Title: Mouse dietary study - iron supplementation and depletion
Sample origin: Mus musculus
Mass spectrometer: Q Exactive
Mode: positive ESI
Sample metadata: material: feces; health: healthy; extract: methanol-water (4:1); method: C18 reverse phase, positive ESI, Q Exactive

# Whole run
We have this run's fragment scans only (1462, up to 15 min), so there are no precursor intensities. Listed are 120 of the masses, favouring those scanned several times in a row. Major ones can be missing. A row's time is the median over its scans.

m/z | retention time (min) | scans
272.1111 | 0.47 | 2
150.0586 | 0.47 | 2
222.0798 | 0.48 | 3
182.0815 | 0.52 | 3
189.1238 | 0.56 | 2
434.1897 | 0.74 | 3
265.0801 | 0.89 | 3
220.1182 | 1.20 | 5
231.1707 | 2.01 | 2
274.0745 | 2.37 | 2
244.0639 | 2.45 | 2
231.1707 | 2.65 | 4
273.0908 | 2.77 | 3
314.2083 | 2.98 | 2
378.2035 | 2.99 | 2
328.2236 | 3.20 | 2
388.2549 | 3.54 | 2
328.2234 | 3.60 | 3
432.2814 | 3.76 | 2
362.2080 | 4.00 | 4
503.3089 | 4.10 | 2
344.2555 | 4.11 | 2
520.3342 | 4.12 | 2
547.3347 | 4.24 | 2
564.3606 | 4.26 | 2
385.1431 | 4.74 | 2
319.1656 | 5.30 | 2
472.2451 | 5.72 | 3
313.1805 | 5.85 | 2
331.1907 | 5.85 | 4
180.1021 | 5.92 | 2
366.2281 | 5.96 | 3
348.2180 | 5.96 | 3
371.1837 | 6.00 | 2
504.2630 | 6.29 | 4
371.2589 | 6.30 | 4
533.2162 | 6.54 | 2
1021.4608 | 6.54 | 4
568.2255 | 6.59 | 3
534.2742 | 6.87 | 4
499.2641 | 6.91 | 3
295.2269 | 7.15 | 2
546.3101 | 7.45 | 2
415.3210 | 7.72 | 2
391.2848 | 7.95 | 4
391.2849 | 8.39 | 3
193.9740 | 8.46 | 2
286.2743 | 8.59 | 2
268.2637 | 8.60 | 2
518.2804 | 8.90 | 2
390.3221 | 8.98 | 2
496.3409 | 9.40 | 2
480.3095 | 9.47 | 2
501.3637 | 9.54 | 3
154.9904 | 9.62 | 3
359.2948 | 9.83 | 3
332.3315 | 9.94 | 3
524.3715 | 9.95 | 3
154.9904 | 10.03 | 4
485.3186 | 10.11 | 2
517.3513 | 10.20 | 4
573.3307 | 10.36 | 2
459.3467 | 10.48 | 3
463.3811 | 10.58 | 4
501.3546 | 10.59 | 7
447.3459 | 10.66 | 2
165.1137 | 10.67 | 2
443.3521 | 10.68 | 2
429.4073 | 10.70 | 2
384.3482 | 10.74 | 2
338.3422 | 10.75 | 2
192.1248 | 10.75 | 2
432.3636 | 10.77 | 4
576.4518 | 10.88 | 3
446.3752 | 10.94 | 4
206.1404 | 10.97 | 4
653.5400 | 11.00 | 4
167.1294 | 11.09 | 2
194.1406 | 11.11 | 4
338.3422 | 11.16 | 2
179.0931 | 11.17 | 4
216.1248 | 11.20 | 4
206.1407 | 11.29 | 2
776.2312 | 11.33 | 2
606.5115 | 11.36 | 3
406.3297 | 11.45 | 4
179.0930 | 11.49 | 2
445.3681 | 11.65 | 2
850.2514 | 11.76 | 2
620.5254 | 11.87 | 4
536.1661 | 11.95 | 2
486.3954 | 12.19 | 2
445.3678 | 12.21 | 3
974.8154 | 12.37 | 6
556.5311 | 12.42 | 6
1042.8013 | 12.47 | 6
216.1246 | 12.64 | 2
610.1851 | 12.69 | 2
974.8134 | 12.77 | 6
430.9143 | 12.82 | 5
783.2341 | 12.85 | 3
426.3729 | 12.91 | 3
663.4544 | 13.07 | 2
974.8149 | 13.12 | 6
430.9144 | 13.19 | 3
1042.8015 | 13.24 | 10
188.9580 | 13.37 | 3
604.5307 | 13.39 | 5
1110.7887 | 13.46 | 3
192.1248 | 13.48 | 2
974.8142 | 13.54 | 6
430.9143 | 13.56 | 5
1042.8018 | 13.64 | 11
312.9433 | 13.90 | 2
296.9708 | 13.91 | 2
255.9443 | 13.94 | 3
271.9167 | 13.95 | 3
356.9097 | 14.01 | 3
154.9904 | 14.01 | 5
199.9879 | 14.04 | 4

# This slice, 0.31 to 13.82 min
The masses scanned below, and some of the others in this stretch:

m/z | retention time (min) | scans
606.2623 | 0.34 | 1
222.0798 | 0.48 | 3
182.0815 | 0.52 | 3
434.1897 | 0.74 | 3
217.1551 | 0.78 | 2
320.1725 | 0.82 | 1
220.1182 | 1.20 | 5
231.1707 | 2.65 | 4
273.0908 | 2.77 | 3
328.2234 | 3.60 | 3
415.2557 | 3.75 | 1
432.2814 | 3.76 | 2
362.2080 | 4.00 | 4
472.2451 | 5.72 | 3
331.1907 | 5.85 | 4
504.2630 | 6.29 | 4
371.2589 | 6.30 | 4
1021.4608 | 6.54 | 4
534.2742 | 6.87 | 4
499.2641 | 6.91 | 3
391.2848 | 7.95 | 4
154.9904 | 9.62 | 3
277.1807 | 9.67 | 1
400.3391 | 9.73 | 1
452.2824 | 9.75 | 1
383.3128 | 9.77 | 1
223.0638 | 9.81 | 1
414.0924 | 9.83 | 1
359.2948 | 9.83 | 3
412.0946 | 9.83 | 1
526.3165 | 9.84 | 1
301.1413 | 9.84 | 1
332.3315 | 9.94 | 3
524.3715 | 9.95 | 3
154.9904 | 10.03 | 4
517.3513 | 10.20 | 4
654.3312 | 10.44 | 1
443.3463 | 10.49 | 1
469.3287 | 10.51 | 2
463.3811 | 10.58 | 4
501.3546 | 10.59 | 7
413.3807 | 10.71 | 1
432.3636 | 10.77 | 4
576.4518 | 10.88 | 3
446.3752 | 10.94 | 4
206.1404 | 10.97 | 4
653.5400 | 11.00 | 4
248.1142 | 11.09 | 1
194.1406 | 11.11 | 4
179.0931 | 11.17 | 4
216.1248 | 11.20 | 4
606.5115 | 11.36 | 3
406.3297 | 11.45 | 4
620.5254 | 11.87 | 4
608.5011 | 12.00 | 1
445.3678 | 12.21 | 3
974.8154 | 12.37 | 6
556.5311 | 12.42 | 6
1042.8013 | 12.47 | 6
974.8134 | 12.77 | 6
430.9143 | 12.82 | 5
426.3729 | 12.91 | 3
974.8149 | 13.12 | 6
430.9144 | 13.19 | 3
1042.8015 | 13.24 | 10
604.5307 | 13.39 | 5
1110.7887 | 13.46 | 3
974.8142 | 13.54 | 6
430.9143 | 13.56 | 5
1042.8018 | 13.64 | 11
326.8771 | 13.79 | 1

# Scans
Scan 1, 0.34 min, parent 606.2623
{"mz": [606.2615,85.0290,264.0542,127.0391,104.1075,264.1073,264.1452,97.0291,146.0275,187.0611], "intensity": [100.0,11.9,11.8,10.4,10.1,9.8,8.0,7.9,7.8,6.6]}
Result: Small ions: 104.1075 C5H14NO+, 97.0291 C5H5O2+, 85.0290 C4H5O2+. No confident formula. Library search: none.

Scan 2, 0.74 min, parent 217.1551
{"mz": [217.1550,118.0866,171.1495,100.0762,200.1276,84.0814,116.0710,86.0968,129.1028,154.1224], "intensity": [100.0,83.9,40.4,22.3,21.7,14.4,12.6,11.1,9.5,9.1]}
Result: Likely formula C10H20N2O3 ([M+H]+, ion C10H21N2O3+). Class: Carboxylic acids and derivatives. This scan alone may not settle the call.
Peak formulas, by exact mass:
84.0814 = C5H10N+
86.0968 = C5H12N+
100.0762 = C5H10NO+
116.0710 = C5H10NO2+
118.0866 = C5H12NO2+ (loss of C5H9NO)
129.1028 = C6H13N2O+ (loss of C4H8O2)
154.1224 = C9H16NO+ (loss of CH5NO2)
171.1495 = C9H19N2O+ (loss of CH2O2)
217.1550 = C10H21N2O3+ precursor

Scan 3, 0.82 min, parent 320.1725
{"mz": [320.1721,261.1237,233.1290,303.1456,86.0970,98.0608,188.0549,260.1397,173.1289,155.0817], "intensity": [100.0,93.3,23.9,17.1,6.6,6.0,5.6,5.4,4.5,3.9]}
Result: Tentatively N=C(N)NCCCC1NC(=O)C(Cc2ccc(O)cc2)NC1=O or a related isomer (C15H21N5O3, [M+H]+).
Peak formulas, by exact mass:
86.0970 = C5H12N+
98.0608 = C5H8NO+
155.0817 = C7H11N2O2+
173.1289 = C8H17N2O2+
233.1290 = C13H17N2O2+ (loss of C2H5N3O)
260.1397 = C14H18N3O2+ (loss of CH4N2O)
261.1237 = C14H17N2O3+ (loss of CH5N3)
303.1456 = C15H19N4O3+ (loss of NH3)
320.1721 = C15H22N5O3+ precursor

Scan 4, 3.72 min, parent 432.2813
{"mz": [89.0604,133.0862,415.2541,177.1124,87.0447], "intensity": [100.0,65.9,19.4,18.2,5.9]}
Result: [M+NH4]+ of C18H38O10, probably Nonaethylene glycol, OCCOCCOCCOCCOCCOCCOCCOCCOCCO.
Possible structures for C18H38O10 [M+NH4]+ (probability):
0.88 Nonaethylene glycol, OCCOCCOCCOCCOCCOCCOCCOCCOCCO
0.12 something else
Peak formulas, by exact mass:
87.0447 = C4H7O2+
89.0604 = C4H9O2+
133.0862 = C6H13O3+
177.1124 = C8H17O4+
415.2541 = C18H39O10+ (loss of NH3)

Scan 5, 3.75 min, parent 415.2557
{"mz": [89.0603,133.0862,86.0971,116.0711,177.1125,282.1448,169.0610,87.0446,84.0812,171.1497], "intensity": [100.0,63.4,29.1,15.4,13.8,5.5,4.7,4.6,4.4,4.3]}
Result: Comes out with scan 4, and together they fit one molecule, C18H38O10, as [M+NH4]+ there and [M+H]+ here. Without that clue: Small ions: 116.0711 C5H10NO2+, 89.0603 C4H9O2+, 86.0971 C5H12N+. Tentative formulas, best first: C19H35N4O6+ 0.36. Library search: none.

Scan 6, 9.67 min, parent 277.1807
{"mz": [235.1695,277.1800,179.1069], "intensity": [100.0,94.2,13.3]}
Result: Likely formula C17H24O3 ([M+H]+, ion C17H25O3+).
Possible structures for C17H24O3 [M+H]+ (probability):
0.09 (3,6-ditert-butyl-2-formylphenyl) acetate, CC(=O)Oc1c(C(C)(C)C)ccc(C(C)(C)C)c1C=O
0.04 (2,6-ditert-butyl-4-formylphenyl) acetate, CC(=O)Oc1c(C(C)(C)C)cc(C=O)cc1C(C)(C)C
0.03 CC(=O)OC=C1C=C(C(C)(C)C)C(=O)C(C(C)(C)C)=C1
0.84 something else
Peak formulas, by exact mass:
179.1069 = C11H15O2+ (loss of C6H10O)
235.1695 = C15H23O2+ (loss of C2H2O)
277.1800 = C17H25O3+ precursor

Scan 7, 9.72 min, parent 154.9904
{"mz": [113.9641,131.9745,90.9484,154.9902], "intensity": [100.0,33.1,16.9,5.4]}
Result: Probably not a sample metabolite as such: iron adduct ion, FeC4H7N2O+.

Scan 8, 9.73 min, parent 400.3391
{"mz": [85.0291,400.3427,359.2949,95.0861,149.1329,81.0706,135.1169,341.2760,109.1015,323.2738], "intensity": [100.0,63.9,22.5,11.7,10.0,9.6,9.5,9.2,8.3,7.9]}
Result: Small ions: 149.1329 C11H17+, 135.1169 C10H15+, 109.1015 C8H13+, 95.0861 C7H11+, 85.0291 C4H5O2+, 81.0706 C6H9+. No confident formula. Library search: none.

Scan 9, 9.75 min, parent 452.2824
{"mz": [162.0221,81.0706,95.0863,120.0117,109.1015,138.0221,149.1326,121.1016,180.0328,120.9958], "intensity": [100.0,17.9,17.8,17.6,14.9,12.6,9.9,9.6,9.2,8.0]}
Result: Tentatively CC(=O)NC(CS(=O)CC=C(C)CCC=C(C)CCC=C(C)CCC=C(C)C)C(=O)O (C25H41NO4S, [M+H]+).
Possible structures for C25H41NO4S [M+H]+ (probability):
0.51 CC(=O)NC(CS(=O)CC=C(C)CCC=C(C)CCC=C(C)CCC=C(C)C)C(=O)O
0.49 something else
Peak formulas, by exact mass:
81.0706 = C6H9+
95.0863 = C7H11+
109.1015 = C8H13+
120.0117 = C3H6NO2S+
120.9958 = C3H5O3S+
121.1016 = C9H13+
138.0221 = C3H8NO3S+
149.1326 = C11H17+
162.0221 = C5H8NO3S+
180.0328 = C5H10NO4S+

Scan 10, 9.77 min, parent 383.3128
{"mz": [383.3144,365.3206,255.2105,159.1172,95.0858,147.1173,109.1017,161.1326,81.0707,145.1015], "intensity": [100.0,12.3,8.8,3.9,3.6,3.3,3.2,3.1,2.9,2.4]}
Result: Small ions: 161.1326 C12H17+, 159.1172 C12H15+, 147.1173 C11H15+, 145.1015 C11H13+, 109.1017 C8H13+, 95.0858 C7H11+, 81.0707 C6H9+. No confident formula. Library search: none.

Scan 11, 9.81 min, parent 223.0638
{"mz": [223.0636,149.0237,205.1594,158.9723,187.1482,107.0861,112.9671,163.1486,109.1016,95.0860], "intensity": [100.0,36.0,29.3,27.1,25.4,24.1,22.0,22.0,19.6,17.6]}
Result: Small ions: 107.0861 C8H11+, 95.0860 C7H11+. No confident formula. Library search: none.

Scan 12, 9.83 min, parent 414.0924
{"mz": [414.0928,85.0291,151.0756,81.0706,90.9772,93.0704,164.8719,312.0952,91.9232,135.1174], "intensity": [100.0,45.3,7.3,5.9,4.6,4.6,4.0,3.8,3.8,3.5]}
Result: Small ions: 135.1174 C10H15+, 93.0704 C7H9+, 85.0291 C4H5O2+, 81.0706 C6H9+. No confident formula. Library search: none.

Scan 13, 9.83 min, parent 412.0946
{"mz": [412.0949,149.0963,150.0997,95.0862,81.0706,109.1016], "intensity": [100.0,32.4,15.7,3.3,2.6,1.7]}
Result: Small ions: 109.1016 C8H13+, 95.0862 C7H11+, 81.0706 C6H9+. Tentative formulas, best first: C18H17F3N3O3S+ 0.38. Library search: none.

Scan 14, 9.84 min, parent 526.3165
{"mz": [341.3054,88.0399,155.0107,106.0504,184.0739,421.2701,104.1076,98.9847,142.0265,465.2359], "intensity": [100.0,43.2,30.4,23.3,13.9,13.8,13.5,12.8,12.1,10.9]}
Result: Tentatively the lipid LPS 18:0 (C24H48NO9P, [M+H]+).
Peak formulas, by exact mass:
88.0399 = C3H6NO2+
98.9847 = H4O4P+
104.1076 = C5H14NO+
106.0504 = C3H8NO3+
142.0265 = C2H9NO4P+
155.0107 = C3H8O5P+
184.0739 = C5H15NO4P+
341.3054 = C21H41O3+

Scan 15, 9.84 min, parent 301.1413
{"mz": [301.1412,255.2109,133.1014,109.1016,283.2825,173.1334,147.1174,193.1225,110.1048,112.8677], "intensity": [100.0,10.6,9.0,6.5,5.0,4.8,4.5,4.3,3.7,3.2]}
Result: Best ion formula, uncertain: C16H22NaO4+. This scan alone may not settle the call.
Peak formulas, by exact mass:
109.1016 = C8H13+
133.1014 = C10H13+
147.1174 = C11H15+
173.1334 = C13H17+
193.1225 = C12H17O2+
301.1412 = C16H22NaO4+ precursor

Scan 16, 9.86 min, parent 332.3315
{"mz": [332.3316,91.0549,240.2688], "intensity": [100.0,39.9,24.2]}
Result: Benzyl-dimethyl-tetradecylammonium, CCCCCCCCCCCCCC[N+](C)(C)Cc1ccccc1 or a close isomer (C23H42N, [M]+).
Peak formulas, by exact mass:
91.0549 = C7H7+
240.2688 = C16H34N+ (loss of C7H8)
332.3316 = C23H42N+ precursor

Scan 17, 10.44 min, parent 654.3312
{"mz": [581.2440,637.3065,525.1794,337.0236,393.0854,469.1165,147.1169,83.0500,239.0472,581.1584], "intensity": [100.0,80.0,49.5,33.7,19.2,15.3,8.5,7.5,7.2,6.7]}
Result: Tentatively CC(C)(C)c1ccc(OP2(=O)OCC3(CO2)COP(=O)(Oc2ccc(C(C)(C)C)cc2C(C)(C)C)OC3)c(C(C)(C)C)c1 (C33H50O8P2, [M+NH4]+).
Possible structures for C33H50O8P2 [M+NH4]+ (probability):
0.66 CC(C)(C)c1ccc(OP2(=O)OCC3(CO2)COP(=O)(Oc2ccc(C(C)(C)C)cc2C(C)(C)C)OC3)c(C(C)(C)C)c1
0.34 something else
Peak formulas, by exact mass:
83.0500 = C5H7O+
147.1169 = C11H15+
239.0472 = C11H12O4P+
337.0236 = C11H15O8P2+
581.2440 = C29H43O8P2+ (loss of C4H11N)
637.3065 = C33H51O8P2+ (loss of NH3)

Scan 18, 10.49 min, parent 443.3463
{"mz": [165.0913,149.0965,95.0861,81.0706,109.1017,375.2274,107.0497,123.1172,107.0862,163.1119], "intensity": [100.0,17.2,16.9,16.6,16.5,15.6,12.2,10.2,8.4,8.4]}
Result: Small ions: 149.0965 C10H13O+, 123.1172 C9H15+, 109.1017 C8H13+, 107.0862 C8H11+, 107.0497 C7H7O+, 95.0861 C7H11+, 81.0706 C6H9+. No confident formula. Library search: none.

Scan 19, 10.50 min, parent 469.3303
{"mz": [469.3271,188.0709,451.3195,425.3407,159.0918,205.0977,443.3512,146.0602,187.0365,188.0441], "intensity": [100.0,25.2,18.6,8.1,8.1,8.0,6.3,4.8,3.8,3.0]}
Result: Neutral losses: H2O to 451.3195, CO2 to 425.3407. Small ions: 159.0918 C10H11N2+. No confident formula. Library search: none.

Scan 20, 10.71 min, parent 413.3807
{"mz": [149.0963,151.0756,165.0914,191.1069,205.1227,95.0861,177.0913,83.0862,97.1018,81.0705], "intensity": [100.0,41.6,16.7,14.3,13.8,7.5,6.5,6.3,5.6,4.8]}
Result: Small ions: 97.1018 C7H13+, 95.0861 C7H11+, 83.0862 C6H11+. No confident formula. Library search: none.

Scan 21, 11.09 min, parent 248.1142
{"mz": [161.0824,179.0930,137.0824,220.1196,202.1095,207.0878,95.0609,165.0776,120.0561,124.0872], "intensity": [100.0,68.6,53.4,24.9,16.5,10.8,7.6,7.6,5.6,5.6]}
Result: Best ion formula, uncertain: C11H14N5O2+.
Peak formulas, by exact mass:
95.0609 = C5H7N2+
120.0561 = C6H6N3+
124.0872 = C6H10N3+
137.0824 = C6H9N4+
161.0824 = C8H9N4+ (loss of C3H5NO2)
165.0776 = C7H9N4O+ (loss of C4H5NO)
179.0930 = C8H11N4O+ (loss of C3H3NO)
202.1095 = C10H12N5+ (loss of CH2O2)
207.0878 = C9H11N4O2+ (loss of C2H3N)
220.1196 = C10H14N5O+ (loss of CO)

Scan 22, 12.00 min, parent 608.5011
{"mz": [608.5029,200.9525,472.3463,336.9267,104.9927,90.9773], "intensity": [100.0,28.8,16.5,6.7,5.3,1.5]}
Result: Reads as inorganic or metal-containing ion. This scan alone may not settle the call.

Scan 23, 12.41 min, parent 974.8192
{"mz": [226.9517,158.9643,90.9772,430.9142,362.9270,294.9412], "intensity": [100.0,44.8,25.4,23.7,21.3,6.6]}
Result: Reads as salt cluster ion.

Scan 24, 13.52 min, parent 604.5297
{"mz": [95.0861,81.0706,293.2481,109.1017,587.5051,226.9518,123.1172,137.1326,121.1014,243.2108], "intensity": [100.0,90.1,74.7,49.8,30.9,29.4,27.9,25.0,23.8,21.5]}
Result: Likely formula C38H66O4 ([M+NH4]+, ion C38H70NO4+).
Possible structures for C38H66O4 [M+NH4]+ (probability):
0.05 CCC=CCC=CCC=CCCCCCCCC(=O)OC(C=CCCCCCCCC)CCCCCCCCC(=O)O
0.04 CCCCCCC=CCC=CCCCCCCCC(=O)OC(C=CCC=CCCCCCC)CCCCCCC(=O)O
0.04 CCCCCC=CCC=CCCCCCCCC(=O)OCCOC(=O)CCCCCCCC=CCC=CCCCCC
0.04 CCCCCC(C=CC=CCCCCCCCC(=O)OC)C(C=CC=CCCCCCCCC(=O)OC)CCCCC (in silico)
0.83 something else
Peak formulas, by exact mass:
81.0706 = C6H9+
95.0861 = C7H11+
109.1017 = C8H13+
121.1014 = C9H13+
123.1172 = C9H15+
137.1326 = C10H17+
243.2108 = C18H27+
293.2481 = C19H33O2+
587.5051 = C38H67O4+ (loss of NH3)

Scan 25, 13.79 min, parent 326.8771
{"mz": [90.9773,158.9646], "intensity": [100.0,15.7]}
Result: Reads as inorganic or metal-containing ion.

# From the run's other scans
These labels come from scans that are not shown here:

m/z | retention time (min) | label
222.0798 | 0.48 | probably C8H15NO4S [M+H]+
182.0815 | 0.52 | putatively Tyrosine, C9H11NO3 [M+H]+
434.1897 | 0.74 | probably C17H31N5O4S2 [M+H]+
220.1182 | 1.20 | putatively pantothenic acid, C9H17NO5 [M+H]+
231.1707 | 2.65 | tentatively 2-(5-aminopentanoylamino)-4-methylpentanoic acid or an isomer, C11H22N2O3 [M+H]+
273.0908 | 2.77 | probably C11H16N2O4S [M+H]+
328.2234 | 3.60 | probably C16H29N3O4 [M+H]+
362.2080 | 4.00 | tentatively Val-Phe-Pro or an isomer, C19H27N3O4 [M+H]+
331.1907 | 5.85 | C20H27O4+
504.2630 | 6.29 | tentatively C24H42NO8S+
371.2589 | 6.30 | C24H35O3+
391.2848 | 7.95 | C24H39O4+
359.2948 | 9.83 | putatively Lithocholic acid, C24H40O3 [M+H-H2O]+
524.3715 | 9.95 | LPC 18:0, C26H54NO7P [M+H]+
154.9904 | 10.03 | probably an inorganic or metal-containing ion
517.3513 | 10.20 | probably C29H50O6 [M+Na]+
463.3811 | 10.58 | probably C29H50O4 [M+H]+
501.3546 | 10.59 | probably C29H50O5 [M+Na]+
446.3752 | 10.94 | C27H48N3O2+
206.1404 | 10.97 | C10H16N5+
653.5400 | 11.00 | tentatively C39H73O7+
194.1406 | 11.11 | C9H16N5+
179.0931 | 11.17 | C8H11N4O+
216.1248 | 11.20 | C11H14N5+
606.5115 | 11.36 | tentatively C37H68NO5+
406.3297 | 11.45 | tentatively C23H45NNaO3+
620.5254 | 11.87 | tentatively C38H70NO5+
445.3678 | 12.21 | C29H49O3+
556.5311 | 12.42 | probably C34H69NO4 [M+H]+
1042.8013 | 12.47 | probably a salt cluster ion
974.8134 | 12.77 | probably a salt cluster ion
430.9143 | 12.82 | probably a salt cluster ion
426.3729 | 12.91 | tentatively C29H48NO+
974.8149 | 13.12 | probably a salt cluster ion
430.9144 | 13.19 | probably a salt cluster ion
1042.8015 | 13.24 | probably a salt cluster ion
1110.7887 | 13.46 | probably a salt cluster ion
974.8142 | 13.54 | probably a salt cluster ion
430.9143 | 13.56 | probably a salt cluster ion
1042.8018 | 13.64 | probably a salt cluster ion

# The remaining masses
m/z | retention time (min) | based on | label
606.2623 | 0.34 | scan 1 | unknown
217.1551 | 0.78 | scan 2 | probably C10H20N2O3 [M+H]+
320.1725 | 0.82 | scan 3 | tentatively N=C(N)NCCCC1NC(=O)C(Cc2ccc(O)cc2)NC1=O or an isomer, C15H21N5O3 [M+H]+
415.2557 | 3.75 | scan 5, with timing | probably [M+H]+ of the molecule that gives 432.2814 (likely Nonaethylene glycol), usually a lab contaminant
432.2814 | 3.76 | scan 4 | likely Nonaethylene glycol, C18H38O10 [M+NH4]+, usually a lab contaminant
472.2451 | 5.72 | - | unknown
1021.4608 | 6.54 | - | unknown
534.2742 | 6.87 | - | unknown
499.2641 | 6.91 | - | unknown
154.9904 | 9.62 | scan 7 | probably an iron adduct ion
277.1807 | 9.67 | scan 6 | probably C17H24O3 [M+H]+
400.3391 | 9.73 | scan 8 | unknown
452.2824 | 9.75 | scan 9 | tentatively CC(=O)NC(CS(=O)CC=C(C)CCC=C(C)CCC=C(C)CCC=C(C)C)C(=O)O, C25H41NO4S [M+H]+
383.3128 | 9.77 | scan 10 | unknown
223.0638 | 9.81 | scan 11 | unknown
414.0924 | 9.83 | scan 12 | unknown
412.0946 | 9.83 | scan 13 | unknown
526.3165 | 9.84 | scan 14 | tentatively LPS 18:0, C24H48NO9P [M+H]+
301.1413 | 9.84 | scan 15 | tentatively C16H22NaO4+
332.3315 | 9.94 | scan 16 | Benzyl-dimethyl-tetradecylammonium or an isomer, C23H42N [M]+, usually a lab contaminant
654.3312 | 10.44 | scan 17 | tentatively CC(C)(C)c1ccc(OP2(=O)OCC3(CO2)COP(=O)(Oc2ccc(C(C)(C)C)cc2C(C)(C)C)OC3)c(C(C)(C)C)c1, C33H50O8P2 [M+NH4]+, usually a lab contaminant
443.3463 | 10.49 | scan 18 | unknown
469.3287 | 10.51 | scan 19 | unknown
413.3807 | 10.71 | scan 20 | unknown
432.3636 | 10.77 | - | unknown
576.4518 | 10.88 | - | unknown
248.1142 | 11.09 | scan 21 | tentatively C11H14N5O2+
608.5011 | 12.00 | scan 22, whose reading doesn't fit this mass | unknown
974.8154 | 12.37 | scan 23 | probably a salt cluster ion
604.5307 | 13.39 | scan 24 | probably C38H66O4 [M+NH4]+
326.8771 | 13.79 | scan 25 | probably an inorganic or metal-containing ion

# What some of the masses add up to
- At 3.76 min, 2 masses probably come from one molecule, likely Nonaethylene glycol (C18H38O10), usually a lab contaminant: 432.2814 [M+NH4]+ and 415.2557 [M+H]+.